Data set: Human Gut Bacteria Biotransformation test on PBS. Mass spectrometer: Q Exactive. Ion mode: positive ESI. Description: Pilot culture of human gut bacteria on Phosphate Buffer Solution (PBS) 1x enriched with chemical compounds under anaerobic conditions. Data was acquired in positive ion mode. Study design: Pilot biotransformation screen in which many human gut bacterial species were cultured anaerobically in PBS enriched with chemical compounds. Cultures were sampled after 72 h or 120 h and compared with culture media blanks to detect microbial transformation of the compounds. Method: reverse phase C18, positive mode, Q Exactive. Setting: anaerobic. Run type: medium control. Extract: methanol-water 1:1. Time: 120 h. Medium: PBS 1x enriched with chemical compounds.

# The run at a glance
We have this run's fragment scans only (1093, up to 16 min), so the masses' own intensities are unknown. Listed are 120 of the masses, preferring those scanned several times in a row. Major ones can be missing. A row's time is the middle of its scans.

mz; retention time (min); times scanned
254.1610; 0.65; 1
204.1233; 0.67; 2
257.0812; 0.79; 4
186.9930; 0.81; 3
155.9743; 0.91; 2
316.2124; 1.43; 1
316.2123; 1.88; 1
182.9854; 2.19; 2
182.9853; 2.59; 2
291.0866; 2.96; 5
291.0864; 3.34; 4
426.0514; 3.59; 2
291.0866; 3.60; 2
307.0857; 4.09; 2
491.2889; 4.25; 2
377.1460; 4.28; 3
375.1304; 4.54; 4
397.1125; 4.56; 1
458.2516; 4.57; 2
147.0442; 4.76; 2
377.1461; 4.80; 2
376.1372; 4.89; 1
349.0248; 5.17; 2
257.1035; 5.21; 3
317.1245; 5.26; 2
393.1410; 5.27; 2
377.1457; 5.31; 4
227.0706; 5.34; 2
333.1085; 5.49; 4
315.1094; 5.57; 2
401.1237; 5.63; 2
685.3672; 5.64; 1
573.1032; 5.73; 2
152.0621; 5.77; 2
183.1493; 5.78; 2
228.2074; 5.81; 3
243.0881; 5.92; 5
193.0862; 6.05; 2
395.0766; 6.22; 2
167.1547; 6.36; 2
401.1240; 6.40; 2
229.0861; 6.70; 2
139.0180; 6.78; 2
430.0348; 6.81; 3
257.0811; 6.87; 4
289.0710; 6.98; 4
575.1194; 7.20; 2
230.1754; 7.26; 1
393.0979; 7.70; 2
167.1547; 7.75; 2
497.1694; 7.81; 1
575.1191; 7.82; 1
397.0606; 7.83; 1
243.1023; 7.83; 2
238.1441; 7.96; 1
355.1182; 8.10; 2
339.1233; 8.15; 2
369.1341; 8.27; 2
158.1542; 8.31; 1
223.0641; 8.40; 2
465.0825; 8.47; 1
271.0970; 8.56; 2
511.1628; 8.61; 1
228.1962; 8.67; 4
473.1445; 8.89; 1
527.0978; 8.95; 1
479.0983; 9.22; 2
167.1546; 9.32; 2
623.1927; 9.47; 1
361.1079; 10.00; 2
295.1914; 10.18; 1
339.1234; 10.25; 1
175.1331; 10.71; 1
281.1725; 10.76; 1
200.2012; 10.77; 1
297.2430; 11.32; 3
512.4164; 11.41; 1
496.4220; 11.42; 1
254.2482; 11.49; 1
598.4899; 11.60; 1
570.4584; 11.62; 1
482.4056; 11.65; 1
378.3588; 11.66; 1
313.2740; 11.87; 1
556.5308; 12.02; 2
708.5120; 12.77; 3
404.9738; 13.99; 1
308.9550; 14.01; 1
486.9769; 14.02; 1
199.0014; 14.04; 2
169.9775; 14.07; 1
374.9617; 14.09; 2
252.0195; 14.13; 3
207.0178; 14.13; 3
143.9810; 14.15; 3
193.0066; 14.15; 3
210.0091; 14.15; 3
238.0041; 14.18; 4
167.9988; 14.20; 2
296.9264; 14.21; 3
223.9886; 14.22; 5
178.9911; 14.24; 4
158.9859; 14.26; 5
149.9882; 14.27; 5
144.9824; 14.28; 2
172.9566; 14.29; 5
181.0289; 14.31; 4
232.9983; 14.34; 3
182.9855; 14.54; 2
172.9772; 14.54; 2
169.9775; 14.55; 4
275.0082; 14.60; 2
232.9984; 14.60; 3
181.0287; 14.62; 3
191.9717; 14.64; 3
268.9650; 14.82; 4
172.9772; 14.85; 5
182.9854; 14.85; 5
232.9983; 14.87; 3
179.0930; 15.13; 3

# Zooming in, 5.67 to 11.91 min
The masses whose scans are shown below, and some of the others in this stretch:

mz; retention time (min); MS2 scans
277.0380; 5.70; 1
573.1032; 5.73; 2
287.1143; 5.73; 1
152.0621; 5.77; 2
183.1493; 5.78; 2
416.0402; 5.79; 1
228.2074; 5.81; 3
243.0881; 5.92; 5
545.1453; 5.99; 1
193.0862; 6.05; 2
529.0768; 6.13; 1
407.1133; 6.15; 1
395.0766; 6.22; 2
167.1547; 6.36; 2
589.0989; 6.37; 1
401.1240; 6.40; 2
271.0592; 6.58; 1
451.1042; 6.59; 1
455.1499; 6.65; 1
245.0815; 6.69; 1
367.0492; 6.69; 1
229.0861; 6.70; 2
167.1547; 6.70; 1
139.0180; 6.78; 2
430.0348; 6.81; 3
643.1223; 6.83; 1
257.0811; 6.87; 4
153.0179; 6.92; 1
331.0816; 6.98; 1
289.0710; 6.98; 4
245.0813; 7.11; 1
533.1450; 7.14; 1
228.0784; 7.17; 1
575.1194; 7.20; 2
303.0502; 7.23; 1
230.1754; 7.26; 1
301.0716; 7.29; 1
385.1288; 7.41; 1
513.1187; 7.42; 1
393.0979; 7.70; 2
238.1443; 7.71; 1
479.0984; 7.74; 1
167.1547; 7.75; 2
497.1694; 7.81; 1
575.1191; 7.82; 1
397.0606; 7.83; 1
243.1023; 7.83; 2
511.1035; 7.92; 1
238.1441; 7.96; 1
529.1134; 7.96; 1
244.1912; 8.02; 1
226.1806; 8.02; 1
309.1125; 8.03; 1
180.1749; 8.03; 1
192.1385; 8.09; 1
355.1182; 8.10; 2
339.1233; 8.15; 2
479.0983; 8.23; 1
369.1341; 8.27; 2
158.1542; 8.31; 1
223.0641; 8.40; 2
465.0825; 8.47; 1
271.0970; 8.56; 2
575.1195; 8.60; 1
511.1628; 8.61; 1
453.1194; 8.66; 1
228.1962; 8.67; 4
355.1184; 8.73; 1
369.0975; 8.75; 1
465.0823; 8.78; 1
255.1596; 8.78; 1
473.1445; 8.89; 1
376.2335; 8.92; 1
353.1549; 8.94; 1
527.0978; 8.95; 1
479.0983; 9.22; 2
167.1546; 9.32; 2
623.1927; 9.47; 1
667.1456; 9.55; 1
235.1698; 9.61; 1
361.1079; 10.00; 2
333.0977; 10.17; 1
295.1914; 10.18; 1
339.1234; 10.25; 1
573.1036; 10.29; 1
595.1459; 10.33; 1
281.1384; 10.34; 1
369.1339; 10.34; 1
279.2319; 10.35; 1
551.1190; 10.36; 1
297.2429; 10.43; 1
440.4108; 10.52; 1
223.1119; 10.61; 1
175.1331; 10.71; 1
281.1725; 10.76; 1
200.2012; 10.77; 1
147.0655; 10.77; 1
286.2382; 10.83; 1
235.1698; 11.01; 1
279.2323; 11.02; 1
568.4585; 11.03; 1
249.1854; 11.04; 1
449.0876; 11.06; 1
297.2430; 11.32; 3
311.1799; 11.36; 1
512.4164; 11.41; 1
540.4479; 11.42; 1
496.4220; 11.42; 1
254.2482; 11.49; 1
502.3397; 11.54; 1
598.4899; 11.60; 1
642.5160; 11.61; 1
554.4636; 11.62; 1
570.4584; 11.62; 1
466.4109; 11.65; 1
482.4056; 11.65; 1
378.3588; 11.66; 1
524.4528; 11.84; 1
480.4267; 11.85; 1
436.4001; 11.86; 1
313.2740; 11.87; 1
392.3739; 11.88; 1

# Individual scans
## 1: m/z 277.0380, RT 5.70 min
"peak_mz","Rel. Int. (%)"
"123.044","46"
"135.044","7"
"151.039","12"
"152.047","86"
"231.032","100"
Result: Level 4: C10H12O7S | [M+H]+.
Peak assignments:
  231.032 C9H11O5S+ (CH2O2 lost)
  152.047 C8H8O3+•
  151.039 C8H7O3+
  135.044 C8H7O2+
  123.044 C7H7O2+

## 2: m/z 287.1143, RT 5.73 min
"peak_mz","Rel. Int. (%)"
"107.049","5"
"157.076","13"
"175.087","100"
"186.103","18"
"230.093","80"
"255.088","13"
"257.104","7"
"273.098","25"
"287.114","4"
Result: Likely formula C14H14N4O3 ([M+H]+, ion C14H15N4O3+). Confidence 0.96. Likely class: Pteridines and derivatives.
Chance of each structure for C14H14N4O3 [M+H]+:
  10-(methoxymethyl)-7,8-dimethylbenzo[g]pteridine-2,4-dione, COCn1c2nc(=O)[nH]c(=O)c-2nc2cc(C)c(C)cc21, p=32%
  10-(2-hydroxyethyl)-7,8-dimethylbenzo[g]pteridine-2,4-dione, Cc1cc2nc3c(=O)[nH]c(=O)nc-3n(CCO)c2cc1C, p=8%
  COCn1c(=O)nc(O)c2nc3cc(C)c(C)cc3nc21 (in silico), p=4%
  Cc1cc2c(cc1C)[n+]([O-])c1c(=O)n(C)c(=O)nc-1n2C, p=3%
  other, p=53%
Peak assignments:
  287.114 C14H15N4O3+ (precursor)
  273.098 C13H13N4O3+ (CH2 lost)
  257.104 C13H13N4O2+ (CH2O lost)
  255.088 C13H11N4O2+ (CH4O lost)
  230.093 C12H12N3O2+ (C2H3NO lost)
  186.103 C11H12N3+
  175.087 C10H11N2O+
  157.076 C10H9N2+
  107.049 C7H7O+

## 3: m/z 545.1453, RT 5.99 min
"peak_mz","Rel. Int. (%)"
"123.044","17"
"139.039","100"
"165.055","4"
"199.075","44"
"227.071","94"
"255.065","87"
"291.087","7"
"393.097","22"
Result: Ion formula C30H25O10+; adduct and structure open. Confidence 0.97. Likely class: Flavonoids.
Peak assignments:
  393.097 C22H17O7+
  291.087 C15H15O6+
  255.065 C15H11O4+
  227.071 C14H11O3+
  199.075 C13H11O2+
  165.055 C9H9O3+
  139.039 C7H7O3+
  123.044 C7H7O2+

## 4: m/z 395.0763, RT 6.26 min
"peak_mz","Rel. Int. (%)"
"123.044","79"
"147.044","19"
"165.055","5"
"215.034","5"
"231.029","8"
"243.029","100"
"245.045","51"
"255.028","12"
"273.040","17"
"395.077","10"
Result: Ion formula C21H15O8+; adduct and structure open. Confidence 0.98.
Peak assignments:
  395.077 C21H15O8+ (precursor)
  273.040 C14H9O6+
  245.045 C13H9O5+
  243.029 C13H7O5+
  231.029 C12H7O5+
  215.034 C12H7O4+
  165.055 C9H9O3+
  147.044 C9H7O2+
  123.044 C7H7O2+

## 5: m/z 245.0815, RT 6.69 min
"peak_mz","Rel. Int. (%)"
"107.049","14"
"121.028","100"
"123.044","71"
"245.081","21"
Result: Ion formula C14H13O4+; adduct and structure open. Confidence 1.00.
Peak assignments:
  245.081 C14H13O4+ (precursor)
  123.044 C7H7O2+
  121.028 C7H5O2+
  107.049 C7H7O+

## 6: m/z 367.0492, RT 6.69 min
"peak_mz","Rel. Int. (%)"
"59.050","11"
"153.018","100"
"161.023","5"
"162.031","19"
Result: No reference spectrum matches. Formula candidates: C16H15O8S+ 0.84. If right, neutral C16H14O8S, [M+H]+. Assuming C16H15O8S+: fragment formulas: 161.023 C9H5O3+, 153.018 C7H5O4+, 59.050 C3H7O+.

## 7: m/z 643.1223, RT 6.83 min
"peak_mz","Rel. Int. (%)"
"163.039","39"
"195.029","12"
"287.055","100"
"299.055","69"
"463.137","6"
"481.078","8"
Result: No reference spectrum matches. Formula candidates: C20H27N4O20+ 0.46.

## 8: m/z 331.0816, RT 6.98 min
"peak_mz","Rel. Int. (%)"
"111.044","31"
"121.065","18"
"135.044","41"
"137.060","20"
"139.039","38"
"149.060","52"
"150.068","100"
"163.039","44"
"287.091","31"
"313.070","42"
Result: Ion formula C17H15O7+; adduct and structure open. Confidence 1.00.
Peak assignments:
  313.070 C17H13O6+ (H2O lost)
  287.091 C16H15O5+ (CO2 lost)
  163.039 C9H7O3+
  150.068 C9H10O2+•
  149.060 C9H9O2+
  139.039 C7H7O3+
  137.060 C8H9O2+
  135.044 C8H7O2+
  121.065 C8H9O+
  111.044 C6H7O2+

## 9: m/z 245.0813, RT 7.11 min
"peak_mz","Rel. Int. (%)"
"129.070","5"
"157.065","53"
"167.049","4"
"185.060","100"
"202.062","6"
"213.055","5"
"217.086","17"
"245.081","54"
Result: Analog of Nornotatic acid (Cc1cc(O)c(C)c2c1C(=O)Oc1cc(O)c(C(=O)O)c(C)c1O2); mass difference -86.0004, -C3H2O3. Ion C14H13O4+, neutral C14H12O4. The scaffold is a hypothesis.
Peak assignments:
  245.081 C14H13O4+ (precursor)
  217.086 C13H13O3+ (CO lost)
  185.060 C12H9O2+ (C2H4O2 lost)
  157.065 C11H9O+ (C3H4O3 lost)
  129.070 C10H9+

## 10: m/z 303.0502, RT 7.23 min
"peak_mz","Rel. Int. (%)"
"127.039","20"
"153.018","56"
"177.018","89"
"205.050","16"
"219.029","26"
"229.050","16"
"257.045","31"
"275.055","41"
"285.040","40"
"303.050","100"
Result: Ion formula C15H11O7+; adduct and structure open. Confidence 1.00.
Peak assignments:
  303.050 C15H11O7+ (precursor)
  285.040 C15H9O6+ (H2O lost)
  275.055 C14H11O6+ (CO lost)
  257.045 C14H9O5+ (CH2O2 lost)
  229.050 C13H9O4+ (C2H2O3 lost)
  219.029 C11H7O5+ (C4H4O2 lost)
  205.050 C11H9O4+ (C4H2O3 lost)
  177.018 C9H5O4+
  153.018 C7H5O4+

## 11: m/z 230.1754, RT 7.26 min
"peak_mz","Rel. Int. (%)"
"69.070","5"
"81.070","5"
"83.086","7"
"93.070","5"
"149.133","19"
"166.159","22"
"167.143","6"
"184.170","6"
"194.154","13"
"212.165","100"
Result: Likely formula C12H23NO3 ([M+H]+, ion C12H24NO3+). Confidence 0.98. Likely class: Fatty Acyls.
Chance of each structure for C12H23NO3 [M+H]+:
  12-amino-12-oxododecanoic acid, NC(=O)CCCCCCCCCCC(=O)O (in silico), p=21%
  other, p=79%
Peak assignments:
  212.165 C12H22NO2+ (H2O lost)
  194.154 C12H20NO+ (2 H2O lost)
  184.170 C11H22NO+ (CH2O2 lost)
  167.143 C11H19O+ (CH5NO2 lost)
  166.159 C11H20N+ (CH2O2 + H2O lost)
  149.133 C11H17+
  93.070 C7H9+
  83.086 C6H11+
  81.070 C6H9+
  69.070 C5H9+

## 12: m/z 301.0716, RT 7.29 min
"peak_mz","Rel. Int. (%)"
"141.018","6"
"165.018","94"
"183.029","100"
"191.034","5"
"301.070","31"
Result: Ion formula C16H13O6+; adduct and structure open. Confidence 1.00.
Peak assignments:
  301.070 C16H13O6+ (precursor)
  191.034 C10H7O4+
  183.029 C8H7O5+
  165.018 C8H5O4+
  141.018 C6H5O4+

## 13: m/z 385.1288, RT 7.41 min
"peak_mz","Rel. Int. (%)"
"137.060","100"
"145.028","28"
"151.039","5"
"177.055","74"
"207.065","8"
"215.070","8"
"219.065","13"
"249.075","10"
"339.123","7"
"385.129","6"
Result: Ion formula C21H21O7+; adduct and structure open. Confidence 1.00.
Peak assignments:
  385.129 C21H21O7+ (precursor)
  339.123 C20H19O5+ (CH2O2 lost)
  249.075 C13H13O5+
  219.065 C12H11O4+
  215.070 C13H11O3+
  207.065 C11H11O4+
  177.055 C10H9O3+
  151.039 C8H7O3+
  145.028 C9H5O2+
  137.060 C8H9O2+

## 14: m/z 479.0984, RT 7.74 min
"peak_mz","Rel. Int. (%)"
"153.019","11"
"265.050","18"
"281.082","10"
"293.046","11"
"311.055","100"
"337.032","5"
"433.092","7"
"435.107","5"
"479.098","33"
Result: The ion is best explained as C25H19O10+.
Peak assignments:
  479.098 C25H19O10+ (precursor)
  435.107 C24H19O8+ (CO2 lost)
  433.092 C24H17O8+ (CH2O2 lost)
  311.055 C17H11O6+
  293.046 C17H9O5+
  281.082 C17H13O4+
  265.050 C16H9O4+
  153.019 C7H5O4+

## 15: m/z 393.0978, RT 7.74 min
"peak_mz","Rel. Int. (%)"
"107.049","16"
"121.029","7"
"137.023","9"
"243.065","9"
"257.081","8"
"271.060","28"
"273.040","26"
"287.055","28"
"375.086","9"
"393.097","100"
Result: Best ion formula, uncertain: C22H17O7+. Confidence 0.66.
Peak assignments:
  393.097 C22H17O7+ (precursor)
  375.086 C22H15O6+ (H2O lost)
  287.055 C15H11O6+
  273.040 C14H9O6+
  271.060 C15H11O5+
  257.081 C15H13O4+
  243.065 C14H11O4+
  137.023 C7H5O3+
  121.029 C7H5O2+
  107.049 C7H7O+

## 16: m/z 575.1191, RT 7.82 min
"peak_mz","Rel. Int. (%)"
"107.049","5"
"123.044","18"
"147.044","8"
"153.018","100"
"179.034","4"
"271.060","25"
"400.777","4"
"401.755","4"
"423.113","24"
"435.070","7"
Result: Likely formula C30H22O12 ([M+H]+, ion C30H23O12+). Confidence 0.95.
Peak assignments:
  435.070 C23H15O9+
  271.060 C15H11O5+
  179.034 C9H7O4+
  153.018 C7H5O4+
  147.044 C9H7O2+
  123.044 C7H7O2+
  107.049 C7H7O+

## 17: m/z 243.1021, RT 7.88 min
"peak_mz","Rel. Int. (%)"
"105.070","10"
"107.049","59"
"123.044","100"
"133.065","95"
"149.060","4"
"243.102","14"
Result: Equol, C15H14O3, [M+H]+, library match (level 2). SMILES Oc1ccc(C2COc3cc(O)ccc3C2)cc1.
Peak assignments:
  243.102 C15H15O3+ (precursor)
  149.060 C9H9O2+ from *C1COc2cc(O)ccc2C1
  133.065 C9H9O+
  123.044 C7H7O2+
  107.049 C7H7O+ hydroxybenzyl
  105.070 C8H9+

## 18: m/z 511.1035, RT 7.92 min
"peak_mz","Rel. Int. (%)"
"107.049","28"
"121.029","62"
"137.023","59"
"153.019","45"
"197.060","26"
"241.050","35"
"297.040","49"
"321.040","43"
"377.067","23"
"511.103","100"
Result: Ion formula C29H19O9+; adduct and structure open. Confidence 0.95.
Peak assignments:
  511.103 C29H19O9+ (precursor)
  377.067 C21H13O7+
  297.040 C16H9O6+
  241.050 C14H9O4+
  197.060 C13H9O2+
  153.019 C7H5O4+
  137.023 C7H5O3+
  121.029 C7H5O2+
  107.049 C7H7O+

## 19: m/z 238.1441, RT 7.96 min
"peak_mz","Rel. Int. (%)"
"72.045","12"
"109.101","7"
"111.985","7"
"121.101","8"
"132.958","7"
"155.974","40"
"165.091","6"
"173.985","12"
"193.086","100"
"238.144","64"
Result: Likely formula C13H19NO3 ([M+H]+, ion C13H20NO3+). Confidence 0.92.
Chance of each structure for C13H19NO3 [M+H]+:
  CC1=C(C(=O)N(C)C)C2(CCCCC2)OC1=O, p=19%
  other, p=81%
Peak assignments:
  238.144 C13H20NO3+ (precursor)
  193.086 C11H13O3+ (C2H7N lost)
  165.091 C10H13O2+ (C3H7NO lost)
  121.101 C9H13+
  109.101 C8H13+
  72.045 C3H6NO+

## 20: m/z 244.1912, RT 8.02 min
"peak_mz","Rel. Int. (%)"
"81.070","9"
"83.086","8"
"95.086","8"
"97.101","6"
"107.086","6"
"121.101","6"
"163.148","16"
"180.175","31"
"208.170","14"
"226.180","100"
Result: Likely formula C13H25NO3 ([M+H]+, ion C13H26NO3+). Confidence 0.99. Likely class: Fatty Acyls.
Chance of each structure for C13H25NO3 [M+H]+:
  13-amino-13-oxotridecanoic acid, NC(=O)CCCCCCCCCCCC(=O)O (in silico), p=21%
  other, p=79%
Peak assignments:
  226.180 C13H24NO2+ (H2O lost)
  208.170 C13H22NO+ (2 H2O lost)
  180.175 C12H22N+ (CH2O2 + H2O lost)
  163.148 C12H19+
  121.101 C9H13+
  107.086 C8H11+
  97.101 C7H13+
  95.086 C7H11+
  83.086 C6H11+
  81.070 C6H9+

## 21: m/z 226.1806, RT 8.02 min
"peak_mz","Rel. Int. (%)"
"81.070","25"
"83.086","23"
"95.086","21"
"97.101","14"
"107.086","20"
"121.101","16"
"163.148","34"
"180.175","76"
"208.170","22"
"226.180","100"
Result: Elutes with scan 20, and together they fit one molecule, C13H25NO3, as [M+H]+ there and [M+H-H2O]+ here. That would make the ion C13H24NO2+.
Peak assignments:
  226.180 C13H24NO2+ (precursor)
  180.175 C12H22N+ (CH2O2 lost)
  163.148 C12H19+ (CH5NO2 lost)
  121.101 C9H13+
  107.086 C8H11+
  97.101 C7H13+
  95.086 C7H11+
  83.086 C6H11+
  81.070 C6H9+

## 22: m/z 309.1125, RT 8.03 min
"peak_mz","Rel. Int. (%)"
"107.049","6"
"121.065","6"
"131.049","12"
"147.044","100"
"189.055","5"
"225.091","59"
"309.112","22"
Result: [M+H]+ of Bisdemethoxycurcumin (C19H16O4); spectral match. c1(C=CC(=O)CC(=O)C=Cc2ccc(O)cc2)ccc(O)cc1 Ambiguous: 5-hydroxy-1,7-bis(4-hydroxyphenyl)hepta-1,4,6-trien-3-one (O=C(C=Cc1ccc(O)cc1)C=C(O)C=Cc1ccc(O)cc1) fits too. Class: Phenylpropanoids and polyketides / Diarylheptanoids.
Peak assignments:
  309.112 C19H17O4+ (precursor)
  225.091 C15H13O2+ (C4H4O2 lost)
  189.055 C11H9O3+
  147.044 C9H7O2+
  131.049 C9H7O+
  121.065 C8H9O+
  107.049 C7H7O+

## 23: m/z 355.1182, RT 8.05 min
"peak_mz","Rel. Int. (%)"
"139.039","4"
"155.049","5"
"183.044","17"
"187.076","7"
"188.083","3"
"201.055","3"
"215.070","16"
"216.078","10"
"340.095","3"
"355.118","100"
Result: Likely formula C20H18O6 ([M+H]+, ion C20H19O6+). Confidence 0.94.
Peak assignments:
  355.118 C20H19O6+ (precursor)
  340.095 C19H16O6+•
  216.078 C13H12O3+•
  215.070 C13H11O3+
  201.055 C12H9O3+
  188.083 C12H12O2+•
  187.076 C12H11O2+
  183.044 C12H7O2+
  155.049 C11H7O+
  139.039 C7H7O3+

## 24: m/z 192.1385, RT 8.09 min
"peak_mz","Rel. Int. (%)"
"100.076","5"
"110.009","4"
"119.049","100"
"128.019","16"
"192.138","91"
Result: Ion formula C12H18NO+; adduct and structure open. Confidence 1.00.
Peak assignments:
  192.138 C12H18NO+ (precursor)
  119.049 C8H7O+ (C4H11N lost)
  100.076 C5H10NO+ (C7H8 lost)

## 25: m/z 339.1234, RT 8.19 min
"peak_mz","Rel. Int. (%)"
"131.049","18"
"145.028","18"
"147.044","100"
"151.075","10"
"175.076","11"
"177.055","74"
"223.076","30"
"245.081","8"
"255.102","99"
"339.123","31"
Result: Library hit: Demethoxycurcumin; C20H18O5; [M+H]+; Oc1ccc(C=CC(=O)CC(=O)C=Cc2ccc(O)c(OC)c2)cc1. Belongs to Phenylpropanoids and polyketides > Diarylheptanoids.
Peak assignments:
  339.123 C20H19O5+ (precursor)
  255.102 C16H15O3+ (C4H4O2 lost)
  223.076 C15H11O2+
  177.055 C10H9O3+ feruloyl acylium
  175.076 C11H11O2+
  151.075 C9H11O2+
  147.044 C9H7O2+ coumaroyl acylium
  145.028 C9H5O2+
  131.049 C9H7O+

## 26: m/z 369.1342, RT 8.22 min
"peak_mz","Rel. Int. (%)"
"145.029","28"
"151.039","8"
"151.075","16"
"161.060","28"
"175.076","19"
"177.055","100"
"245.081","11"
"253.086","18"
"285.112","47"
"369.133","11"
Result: C21H20O6, seen as [M+H]+. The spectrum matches curcumin, COc1cc(C=CC(=O)CC(=O)C=Cc2ccc(O)c(OC)c2)ccc1O (MSI level 2). Could also be COc1ccc(C=CC(=O)CC(=O)C=Cc2cccc(O)c2OC)cc1O. Class: Phenylpropanoids and polyketides > Diarylheptanoids.
Peak assignments:
  369.133 C21H21O6+ (precursor)
  285.112 C17H17O4+ (C4H4O2 lost)
  253.086 C16H13O3+
  245.081 C14H13O4+
  177.055 C10H9O3+
  175.076 C11H11O2+
  161.060 C10H9O2+
  151.075 C9H11O2+
  151.039 C8H7O3+
  145.029 C9H5O2+

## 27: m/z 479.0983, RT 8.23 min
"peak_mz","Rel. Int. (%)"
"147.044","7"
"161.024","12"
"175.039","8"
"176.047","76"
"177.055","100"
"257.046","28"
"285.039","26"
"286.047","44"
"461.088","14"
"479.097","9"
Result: Best ion formula, uncertain: C25H19O10+. Confidence 0.70.
Peak assignments:
  479.097 C25H19O10+ (precursor)
  461.088 C25H17O9+ (H2O lost)
  286.047 C15H10O6+•
  285.039 C15H9O6+
  257.046 C14H9O5+
  177.055 C10H9O3+
  176.047 C10H8O3+•
  175.039 C10H7O3+
  161.024 C9H5O3+
  147.044 C9H7O2+

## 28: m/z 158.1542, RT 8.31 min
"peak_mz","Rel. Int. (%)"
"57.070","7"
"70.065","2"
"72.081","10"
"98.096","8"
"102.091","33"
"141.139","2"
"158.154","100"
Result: Likely formula C9H19NO ([M+H]+, ion C9H20NO+). Confidence 0.99.
Chance of each structure for C9H19NO [M+H]+:
  N,N-dibutylformamide, CCCCN(C=O)CCCC, p=14%
  3-methyl-N-(2-methylpropyl)butanamide, CC(C)CNC(=O)CC(C)C, p=4%
  other, p=82%
Peak assignments:
  158.154 C9H20NO+ (precursor)
  102.091 C5H12NO+ (C4H8 lost)
  98.096 C6H12N+ (C3H8O lost)
  72.081 C4H10N+ (C5H10O lost)
  70.065 C4H8N+ (C5H12O lost)
  57.070 C4H9+

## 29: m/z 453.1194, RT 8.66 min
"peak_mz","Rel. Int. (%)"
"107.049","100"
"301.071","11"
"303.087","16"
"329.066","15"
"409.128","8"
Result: Ion formula C24H21O9+; adduct and structure open. Confidence 0.97.
Peak assignments:
  409.128 C23H21O7+ (CO2 lost)
  329.066 C17H13O7+
  303.087 C16H15O6+
  301.071 C16H13O6+
  107.049 C7H7O+

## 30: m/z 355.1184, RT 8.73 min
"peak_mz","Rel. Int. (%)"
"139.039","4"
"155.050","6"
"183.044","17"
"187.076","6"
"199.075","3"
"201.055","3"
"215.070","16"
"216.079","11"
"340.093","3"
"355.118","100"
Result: Likely formula C20H18O6 ([M+H]+, ion C20H19O6+). Confidence 0.94.
Peak assignments:
  355.118 C20H19O6+ (precursor)
  340.093 C19H16O6+•
  216.079 C13H12O3+•
  215.070 C13H11O3+
  201.055 C12H9O3+
  199.075 C13H11O2+
  187.076 C12H11O2+
  183.044 C12H7O2+
  155.050 C11H7O+
  139.039 C7H7O3+

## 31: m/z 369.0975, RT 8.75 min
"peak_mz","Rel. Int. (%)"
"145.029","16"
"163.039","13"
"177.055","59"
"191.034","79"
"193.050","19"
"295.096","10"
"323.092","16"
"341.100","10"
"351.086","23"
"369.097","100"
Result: Ion formula C20H17O7+; adduct and structure open. Confidence 1.00.
Peak assignments:
  369.097 C20H17O7+ (precursor)
  351.086 C20H15O6+ (H2O lost)
  323.092 C19H15O5+ (CH2O2 lost)
  295.096 C18H15O4+ (C2H2O3 lost)
  193.050 C10H9O4+
  191.034 C10H7O4+
  177.055 C10H9O3+
  163.039 C9H7O3+
  145.029 C9H5O2+

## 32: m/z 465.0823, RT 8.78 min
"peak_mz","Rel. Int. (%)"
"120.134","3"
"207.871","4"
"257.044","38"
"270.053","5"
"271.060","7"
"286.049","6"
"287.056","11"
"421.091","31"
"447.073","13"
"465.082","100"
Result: Ion formula C24H17O10+; adduct and structure open. Confidence 0.98.
Peak assignments:
  465.082 C24H17O10+ (precursor)
  447.073 C24H15O9+ (H2O lost)
  421.091 C23H17O8+ (CO2 lost)
  287.056 C15H11O6+
  271.060 C15H11O5+
  270.053 C15H10O5+•
  257.044 C14H9O5+

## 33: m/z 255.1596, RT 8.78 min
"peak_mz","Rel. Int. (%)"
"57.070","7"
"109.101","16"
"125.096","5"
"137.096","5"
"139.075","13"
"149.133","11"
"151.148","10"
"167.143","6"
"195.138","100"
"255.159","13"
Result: Likely formula C14H22O4 ([M+H]+, ion C14H23O4+). Confidence 0.91.
Peak assignments:
  255.159 C14H23O4+ (precursor)
  195.138 C12H19O2+ (C2H4O2 lost)
  167.143 C11H19O+ (C3H4O3 lost)
  151.148 C11H19+
  149.133 C11H17+
  139.075 C8H11O2+
  137.096 C9H13O+
  125.096 C8H13O+
  109.101 C8H13+
  57.070 C4H9+

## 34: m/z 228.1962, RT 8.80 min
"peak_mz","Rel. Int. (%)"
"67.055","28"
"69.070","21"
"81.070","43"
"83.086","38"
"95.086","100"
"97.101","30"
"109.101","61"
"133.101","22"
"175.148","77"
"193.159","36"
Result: Ion formula C13H26NO2+; adduct and structure open. Confidence 1.00. Likely class: Fatty Acyls.
Peak assignments:
  193.159 C13H21O+ (H2O + NH3 lost)
  175.148 C13H19+ (2 H2O + NH3 lost)
  133.101 C10H13+
  109.101 C8H13+
  97.101 C7H13+
  95.086 C7H11+
  83.086 C6H11+
  81.070 C6H9+
  69.070 C5H9+
  67.055 C5H7+

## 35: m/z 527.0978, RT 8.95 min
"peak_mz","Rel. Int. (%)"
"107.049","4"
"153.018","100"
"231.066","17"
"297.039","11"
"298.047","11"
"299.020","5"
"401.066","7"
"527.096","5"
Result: Likely formula C29H18O10 ([M+H]+, ion C29H19O10+). Confidence 0.85.
Peak assignments:
  527.096 C29H19O10+ (precursor)
  401.066 C23H13O7+
  298.047 C16H10O6+•
  297.039 C16H9O6+
  231.066 C13H11O4+
  153.018 C7H5O4+
  107.049 C7H7O+

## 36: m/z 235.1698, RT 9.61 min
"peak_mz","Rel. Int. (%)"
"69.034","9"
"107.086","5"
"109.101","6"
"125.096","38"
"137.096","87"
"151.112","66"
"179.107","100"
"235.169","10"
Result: Likely formula C15H22O2 ([M+H]+, ion C15H23O2+). Confidence 0.73.
Chance of each structure for C15H22O2 [M+H]+:
  CC(C)=CC(=O)CC(C)C1CCC(C)=CC1=O, p=25%
  3,7,11-trimethyl-9-oxododeca-2,7,10-trienal, CC(C)=CC(=O)C=C(C)CCCC(C)=CC=O, p=4%
  CC(C)=CC(=O)CC1(C)C2CCC1(C)C(=O)C2, p=3%
  other, p=68%
Peak assignments:
  235.169 C15H23O2+ (precursor)
  179.107 C11H15O2+ (C4H8 lost)
  151.112 C10H15O+ (C5H8O lost)
  137.096 C9H13O+ (C6H10O lost)
  125.096 C8H13O+
  109.101 C8H13+
  107.086 C8H11+
  69.034 C4H5O+

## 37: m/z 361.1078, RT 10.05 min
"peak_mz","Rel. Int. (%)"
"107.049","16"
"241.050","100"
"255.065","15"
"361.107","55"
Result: Precursor ion composition C22H17O5+; no structure assigned.
Peak assignments:
  361.107 C22H17O5+ (precursor)
  255.065 C15H11O4+
  241.050 C14H9O4+
  107.049 C7H7O+

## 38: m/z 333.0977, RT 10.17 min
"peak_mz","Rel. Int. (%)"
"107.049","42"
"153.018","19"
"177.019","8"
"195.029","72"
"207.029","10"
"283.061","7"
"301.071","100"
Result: Likely formula C17H16O7 ([M+H]+, ion C17H17O7+). Confidence 0.93.
Peak assignments:
  301.071 C16H13O6+ (CH4O lost)
  283.061 C16H11O5+
  207.029 C10H7O5+
  195.029 C9H7O5+
  177.019 C9H5O4+
  153.018 C7H5O4+
  107.049 C7H7O+

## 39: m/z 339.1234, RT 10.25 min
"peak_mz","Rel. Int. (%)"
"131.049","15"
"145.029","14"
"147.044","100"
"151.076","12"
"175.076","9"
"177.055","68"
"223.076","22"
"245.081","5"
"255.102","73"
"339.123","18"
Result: Level 2: Demethoxycurcumin | C20H18O5 | [M+H]+ | COc1cc(C=CC(=O)CC(=O)C=Cc2ccc(O)cc2)ccc1O. (Phenylpropanoids and polyketides > Diarylheptanoids).
Peak assignments:
  339.123 C20H19O5+ (precursor)
  255.102 C16H15O3+ (C4H4O2 lost)
  223.076 C15H11O2+
  177.055 C10H9O3+ feruloyl acylium
  175.076 C11H11O2+
  151.076 C9H11O2+
  147.044 C9H7O2+ coumaroyl acylium
  145.029 C9H5O2+
  131.049 C9H7O+

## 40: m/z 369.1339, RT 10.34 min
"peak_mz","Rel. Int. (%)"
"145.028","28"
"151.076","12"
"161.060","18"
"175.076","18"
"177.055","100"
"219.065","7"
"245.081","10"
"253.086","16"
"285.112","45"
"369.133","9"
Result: curcumin, C21H20O6, [M+H]+, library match (level 2). SMILES COc1cc(C=CC(=O)CC(=O)C=Cc2ccc(O)c(OC)c2)ccc1O The spectrum does not separate it from COc1ccc(C=CC(=O)CC(=O)C=Cc2cccc(O)c2OC)cc1O. (Phenylpropanoids and polyketides > Diarylheptanoids).
Peak assignments:
  369.133 C21H21O6+ (precursor)
  285.112 C17H17O4+ (C4H4O2 lost)
  253.086 C16H13O3+
  245.081 C14H13O4+
  219.065 C12H11O4+
  177.055 C10H9O3+
  175.076 C11H11O2+
  161.060 C10H9O2+
  151.076 C9H11O2+
  145.028 C9H5O2+

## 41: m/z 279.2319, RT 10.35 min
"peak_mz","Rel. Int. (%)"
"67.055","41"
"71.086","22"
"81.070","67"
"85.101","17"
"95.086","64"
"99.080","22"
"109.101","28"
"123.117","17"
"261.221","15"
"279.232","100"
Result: Ion formula C18H31O2+; adduct and structure open. Confidence 1.00.
Peak assignments:
  279.232 C18H31O2+ (precursor)
  261.221 C18H29O+ (H2O lost)
  123.117 C9H15+
  109.101 C8H13+
  99.080 C6H11O+
  95.086 C7H11+
  85.101 C6H13+
  81.070 C6H9+
  71.086 C5H11+
  67.055 C5H7+

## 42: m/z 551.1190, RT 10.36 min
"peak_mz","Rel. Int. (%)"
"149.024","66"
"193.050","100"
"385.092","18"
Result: Ion formula C28H23O12+; adduct and structure open. Confidence 0.99. Likely class: Carboxylic acids and derivatives.
Peak assignments:
  385.092 C20H17O8+
  193.050 C10H9O4+
  149.024 C8H5O3+

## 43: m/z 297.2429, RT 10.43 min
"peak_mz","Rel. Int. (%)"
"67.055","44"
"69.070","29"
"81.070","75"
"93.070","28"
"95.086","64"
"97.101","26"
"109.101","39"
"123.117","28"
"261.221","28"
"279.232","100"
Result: Ion formula C18H33O3+; adduct and structure open. Confidence 1.00.
Peak assignments:
  279.232 C18H31O2+ (H2O lost)
  261.221 C18H29O+ (2 H2O lost)
  123.117 C9H15+
  109.101 C8H13+
  97.101 C7H13+
  95.086 C7H11+
  93.070 C7H9+
  81.070 C6H9+
  69.070 C5H9+
  67.055 C5H7+

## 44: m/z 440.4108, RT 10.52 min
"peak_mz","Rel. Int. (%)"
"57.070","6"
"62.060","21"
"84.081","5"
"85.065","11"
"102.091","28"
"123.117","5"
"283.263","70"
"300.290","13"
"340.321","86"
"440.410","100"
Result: Likely formula C27H53NO3 ([M+H]+, ion C27H54NO3+). Confidence 0.98. Likely class: Fatty Acyls.
Chance of each structure for C27H53NO3 [M+H]+:
  CCCCCCCCCCCCCCCC(=O)OCCN1C(C)(C)CC(O)CC1(C)C (in silico), p=20%
  other, p=80%
Peak assignments:
  440.410 C27H54NO3+ (precursor)
  340.321 C21H42NO2+
  300.290 C18H38NO2+
  283.263 C18H35O2+
  123.117 C9H15+
  102.091 C5H12NO+
  85.065 C5H9O+
  84.081 C5H10N+
  62.060 C2H8NO+
  57.070 C4H9+

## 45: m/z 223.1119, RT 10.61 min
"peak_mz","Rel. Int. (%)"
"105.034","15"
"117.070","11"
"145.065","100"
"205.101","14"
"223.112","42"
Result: Likely formula C16H14O ([M+H]+, ion C16H15O+). Confidence 0.97.
Chance of each structure for C16H14O [M+H]+:
  4-phenyl-3,4-dihydro-2H-naphthalen-1-one, O=C1CCC(c2ccccc2)c2ccccc21, p=9%
  Dypnone, CC(=CC(=O)c1ccccc1)c1ccccc1, p=7%
  other, p=84%
Peak assignments:
  223.112 C16H15O+ (precursor)
  205.101 C16H13+ (H2O lost)
  145.065 C10H9O+ (C6H6 lost)
  117.070 C9H9+
  105.034 C7H5O+

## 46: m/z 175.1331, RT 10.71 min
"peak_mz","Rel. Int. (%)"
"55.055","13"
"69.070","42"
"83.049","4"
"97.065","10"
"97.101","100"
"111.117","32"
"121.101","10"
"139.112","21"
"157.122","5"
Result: Likely formula C9H18O3 ([M+H]+, ion C9H19O3+). Confidence 0.99.
Chance of each structure for C9H18O3 [M+H]+:
  Nonanoic acid, 3-hydroxy-, (S)-, CCCCCCC(O)CC(=O)O, p=6%
  3-hydroxy-4-methyloctanoic acid, CCCCC(C)C(O)CC(=O)O, p=5%
  other, p=89%
Peak assignments:
  157.122 C9H17O2+ (H2O lost)
  139.112 C9H15O+ (2 H2O lost)
  121.101 C9H13+ (3 H2O lost)
  111.117 C8H15+ (CH2O2 + H2O lost)
  97.101 C7H13+ (C2H6O3 lost)
  97.065 C6H9O+
  83.049 C5H7O+
  69.070 C5H9+
  55.055 C4H7+

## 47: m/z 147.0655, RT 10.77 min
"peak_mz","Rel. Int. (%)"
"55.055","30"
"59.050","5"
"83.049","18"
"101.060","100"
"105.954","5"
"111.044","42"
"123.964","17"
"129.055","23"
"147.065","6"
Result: C6H10O4, seen as [M+H]+. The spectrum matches adipic acid, O=C(O)CCCCC(=O)O (MSI level 2).
Peak assignments:
  147.065 C6H11O4+ (precursor)
  129.055 C6H9O3+ (H2O lost)
  111.044 C6H7O2+ (2 H2O lost)
  101.060 C5H9O2+ (CH2O2 lost)
  83.049 C5H7O+ (CH2O2 + H2O lost)
  59.050 C3H7O+ (C3H4O3 lost)
  55.055 C4H7+ (C2H4O4 lost)

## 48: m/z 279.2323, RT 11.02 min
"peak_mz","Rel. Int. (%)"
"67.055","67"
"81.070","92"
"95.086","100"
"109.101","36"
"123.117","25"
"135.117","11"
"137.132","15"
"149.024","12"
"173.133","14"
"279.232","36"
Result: Ion formula C18H31O2+; adduct and structure open. Confidence 1.00. Likely class: Fatty Acyls.
Peak assignments:
  279.232 C18H31O2+ (precursor)
  137.132 C10H17+
  135.117 C10H15+
  123.117 C9H15+
  109.101 C8H13+
  95.086 C7H11+
  81.070 C6H9+
  67.055 C5H7+

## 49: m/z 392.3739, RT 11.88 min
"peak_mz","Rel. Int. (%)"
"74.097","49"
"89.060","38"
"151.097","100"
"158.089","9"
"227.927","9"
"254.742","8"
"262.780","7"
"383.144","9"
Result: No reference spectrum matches. No formula scored well.

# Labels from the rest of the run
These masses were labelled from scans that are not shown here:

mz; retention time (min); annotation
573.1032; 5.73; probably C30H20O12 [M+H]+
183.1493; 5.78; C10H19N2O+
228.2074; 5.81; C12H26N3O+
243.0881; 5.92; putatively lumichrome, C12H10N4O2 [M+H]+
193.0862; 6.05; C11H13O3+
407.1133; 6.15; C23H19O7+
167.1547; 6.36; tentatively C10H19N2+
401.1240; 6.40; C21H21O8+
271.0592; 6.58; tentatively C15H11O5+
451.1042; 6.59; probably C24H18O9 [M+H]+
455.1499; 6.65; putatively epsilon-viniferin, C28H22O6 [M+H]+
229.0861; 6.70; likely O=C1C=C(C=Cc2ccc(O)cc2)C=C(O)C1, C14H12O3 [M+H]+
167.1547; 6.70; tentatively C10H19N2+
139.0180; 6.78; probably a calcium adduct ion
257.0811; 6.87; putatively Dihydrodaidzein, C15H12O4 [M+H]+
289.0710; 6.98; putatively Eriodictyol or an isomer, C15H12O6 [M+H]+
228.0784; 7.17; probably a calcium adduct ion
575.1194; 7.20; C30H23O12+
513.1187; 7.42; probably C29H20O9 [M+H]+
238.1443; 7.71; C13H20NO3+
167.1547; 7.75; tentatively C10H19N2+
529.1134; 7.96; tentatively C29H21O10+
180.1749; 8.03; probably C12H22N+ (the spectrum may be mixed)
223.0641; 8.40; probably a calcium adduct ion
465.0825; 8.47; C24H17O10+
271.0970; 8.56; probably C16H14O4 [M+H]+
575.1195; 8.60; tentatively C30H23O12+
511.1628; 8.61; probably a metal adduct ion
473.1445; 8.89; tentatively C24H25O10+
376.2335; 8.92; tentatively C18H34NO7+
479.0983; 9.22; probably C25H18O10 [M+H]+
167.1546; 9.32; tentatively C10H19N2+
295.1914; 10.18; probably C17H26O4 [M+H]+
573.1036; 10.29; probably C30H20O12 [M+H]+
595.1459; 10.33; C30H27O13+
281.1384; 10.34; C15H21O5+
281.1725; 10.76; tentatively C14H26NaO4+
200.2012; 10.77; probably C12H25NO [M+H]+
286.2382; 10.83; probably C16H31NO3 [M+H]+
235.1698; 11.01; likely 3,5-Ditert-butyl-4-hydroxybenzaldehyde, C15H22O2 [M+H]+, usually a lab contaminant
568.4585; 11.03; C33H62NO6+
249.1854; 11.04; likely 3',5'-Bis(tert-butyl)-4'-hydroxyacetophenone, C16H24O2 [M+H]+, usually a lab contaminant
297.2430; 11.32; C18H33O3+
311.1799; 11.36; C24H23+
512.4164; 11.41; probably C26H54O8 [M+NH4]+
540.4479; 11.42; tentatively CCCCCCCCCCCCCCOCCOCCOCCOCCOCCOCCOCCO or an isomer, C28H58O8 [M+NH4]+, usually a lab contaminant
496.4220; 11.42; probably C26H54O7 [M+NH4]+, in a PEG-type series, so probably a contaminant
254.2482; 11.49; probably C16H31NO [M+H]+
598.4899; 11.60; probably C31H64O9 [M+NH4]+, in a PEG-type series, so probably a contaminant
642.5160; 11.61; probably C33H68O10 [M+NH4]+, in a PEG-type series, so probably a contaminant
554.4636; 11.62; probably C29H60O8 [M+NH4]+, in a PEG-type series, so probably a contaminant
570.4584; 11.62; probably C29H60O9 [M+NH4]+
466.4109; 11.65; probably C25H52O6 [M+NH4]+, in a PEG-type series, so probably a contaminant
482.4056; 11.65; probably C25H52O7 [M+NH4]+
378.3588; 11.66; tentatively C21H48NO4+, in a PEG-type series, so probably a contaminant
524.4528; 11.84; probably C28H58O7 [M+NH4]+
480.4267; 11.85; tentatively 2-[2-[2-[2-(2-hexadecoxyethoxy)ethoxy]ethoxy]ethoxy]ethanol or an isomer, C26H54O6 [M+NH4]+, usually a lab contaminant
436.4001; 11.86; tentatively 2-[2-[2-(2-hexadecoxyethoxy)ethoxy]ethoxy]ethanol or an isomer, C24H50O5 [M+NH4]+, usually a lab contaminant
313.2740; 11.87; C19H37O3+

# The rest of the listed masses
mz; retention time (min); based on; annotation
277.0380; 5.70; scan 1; probably C10H12O7S [M+H]+
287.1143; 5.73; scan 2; probably C14H14N4O3 [M+H]+
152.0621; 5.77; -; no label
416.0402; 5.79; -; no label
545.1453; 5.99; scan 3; C30H25O10+
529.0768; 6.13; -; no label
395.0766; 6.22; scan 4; C21H15O8+
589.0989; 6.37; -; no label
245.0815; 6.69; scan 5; C14H13O4+
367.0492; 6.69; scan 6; no label
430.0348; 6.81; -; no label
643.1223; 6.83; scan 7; no label
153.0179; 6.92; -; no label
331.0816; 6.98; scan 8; C17H15O7+
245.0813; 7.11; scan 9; C14H13O4+
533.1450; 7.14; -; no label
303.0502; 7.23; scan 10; C15H11O7+
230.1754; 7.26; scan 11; probably C12H23NO3 [M+H]+
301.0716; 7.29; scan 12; C16H13O6+
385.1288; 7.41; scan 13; C21H21O7+
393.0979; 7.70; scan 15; tentatively C22H17O7+
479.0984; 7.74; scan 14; C25H19O10+
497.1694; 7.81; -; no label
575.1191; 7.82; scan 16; probably C30H22O12 [M+H]+
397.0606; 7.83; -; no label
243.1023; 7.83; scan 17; putatively Equol, C15H14O3 [M+H]+
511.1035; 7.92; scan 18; C29H19O9+
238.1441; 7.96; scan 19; probably C13H19NO3 [M+H]+
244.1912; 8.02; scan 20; probably C13H25NO3 [M+H]+
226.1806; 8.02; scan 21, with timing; probably [M+H-H2O]+ of the molecule that gives 244.1912 (C13H25NO3)
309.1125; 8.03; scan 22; putatively Bisdemethoxycurcumin or an isomer, C19H16O4 [M+H]+
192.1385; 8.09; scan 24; C12H18NO+
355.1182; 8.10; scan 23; probably C20H18O6 [M+H]+
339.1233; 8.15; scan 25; putatively Demethoxycurcumin, C20H18O5 [M+H]+
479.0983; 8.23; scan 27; tentatively C25H19O10+
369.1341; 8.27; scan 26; putatively curcumin or an isomer, C21H20O6 [M+H]+
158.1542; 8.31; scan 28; probably C9H19NO [M+H]+
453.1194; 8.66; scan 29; C24H21O9+
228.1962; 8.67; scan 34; C13H26NO2+
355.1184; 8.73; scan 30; probably C20H18O6 [M+H]+
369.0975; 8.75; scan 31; C20H17O7+
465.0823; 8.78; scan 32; C24H17O10+
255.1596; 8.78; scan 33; probably C14H22O4 [M+H]+
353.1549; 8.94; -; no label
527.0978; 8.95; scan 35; probably C29H18O10 [M+H]+
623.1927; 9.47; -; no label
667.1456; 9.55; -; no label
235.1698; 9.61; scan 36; probably C15H22O2 [M+H]+
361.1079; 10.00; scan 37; C22H17O5+
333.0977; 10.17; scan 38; probably C17H16O7 [M+H]+
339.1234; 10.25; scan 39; putatively Demethoxycurcumin, C20H18O5 [M+H]+
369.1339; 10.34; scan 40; putatively curcumin or an isomer, C21H20O6 [M+H]+
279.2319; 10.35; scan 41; C18H31O2+
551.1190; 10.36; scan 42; C28H23O12+
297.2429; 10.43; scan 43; C18H33O3+
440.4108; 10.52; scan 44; probably C27H53NO3 [M+H]+
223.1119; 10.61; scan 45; probably C16H14O [M+H]+
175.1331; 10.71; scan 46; probably C9H18O3 [M+H]+
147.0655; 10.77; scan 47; putatively adipic acid, C6H10O4 [M+H]+
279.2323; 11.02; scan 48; C18H31O2+
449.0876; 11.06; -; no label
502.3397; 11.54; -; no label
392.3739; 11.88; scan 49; no label

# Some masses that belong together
- At 8.02 min, 2 masses probably come from one molecule, C13H25NO3: 244.1912 [M+H]+ and 226.1806 [M+H-H2O]+.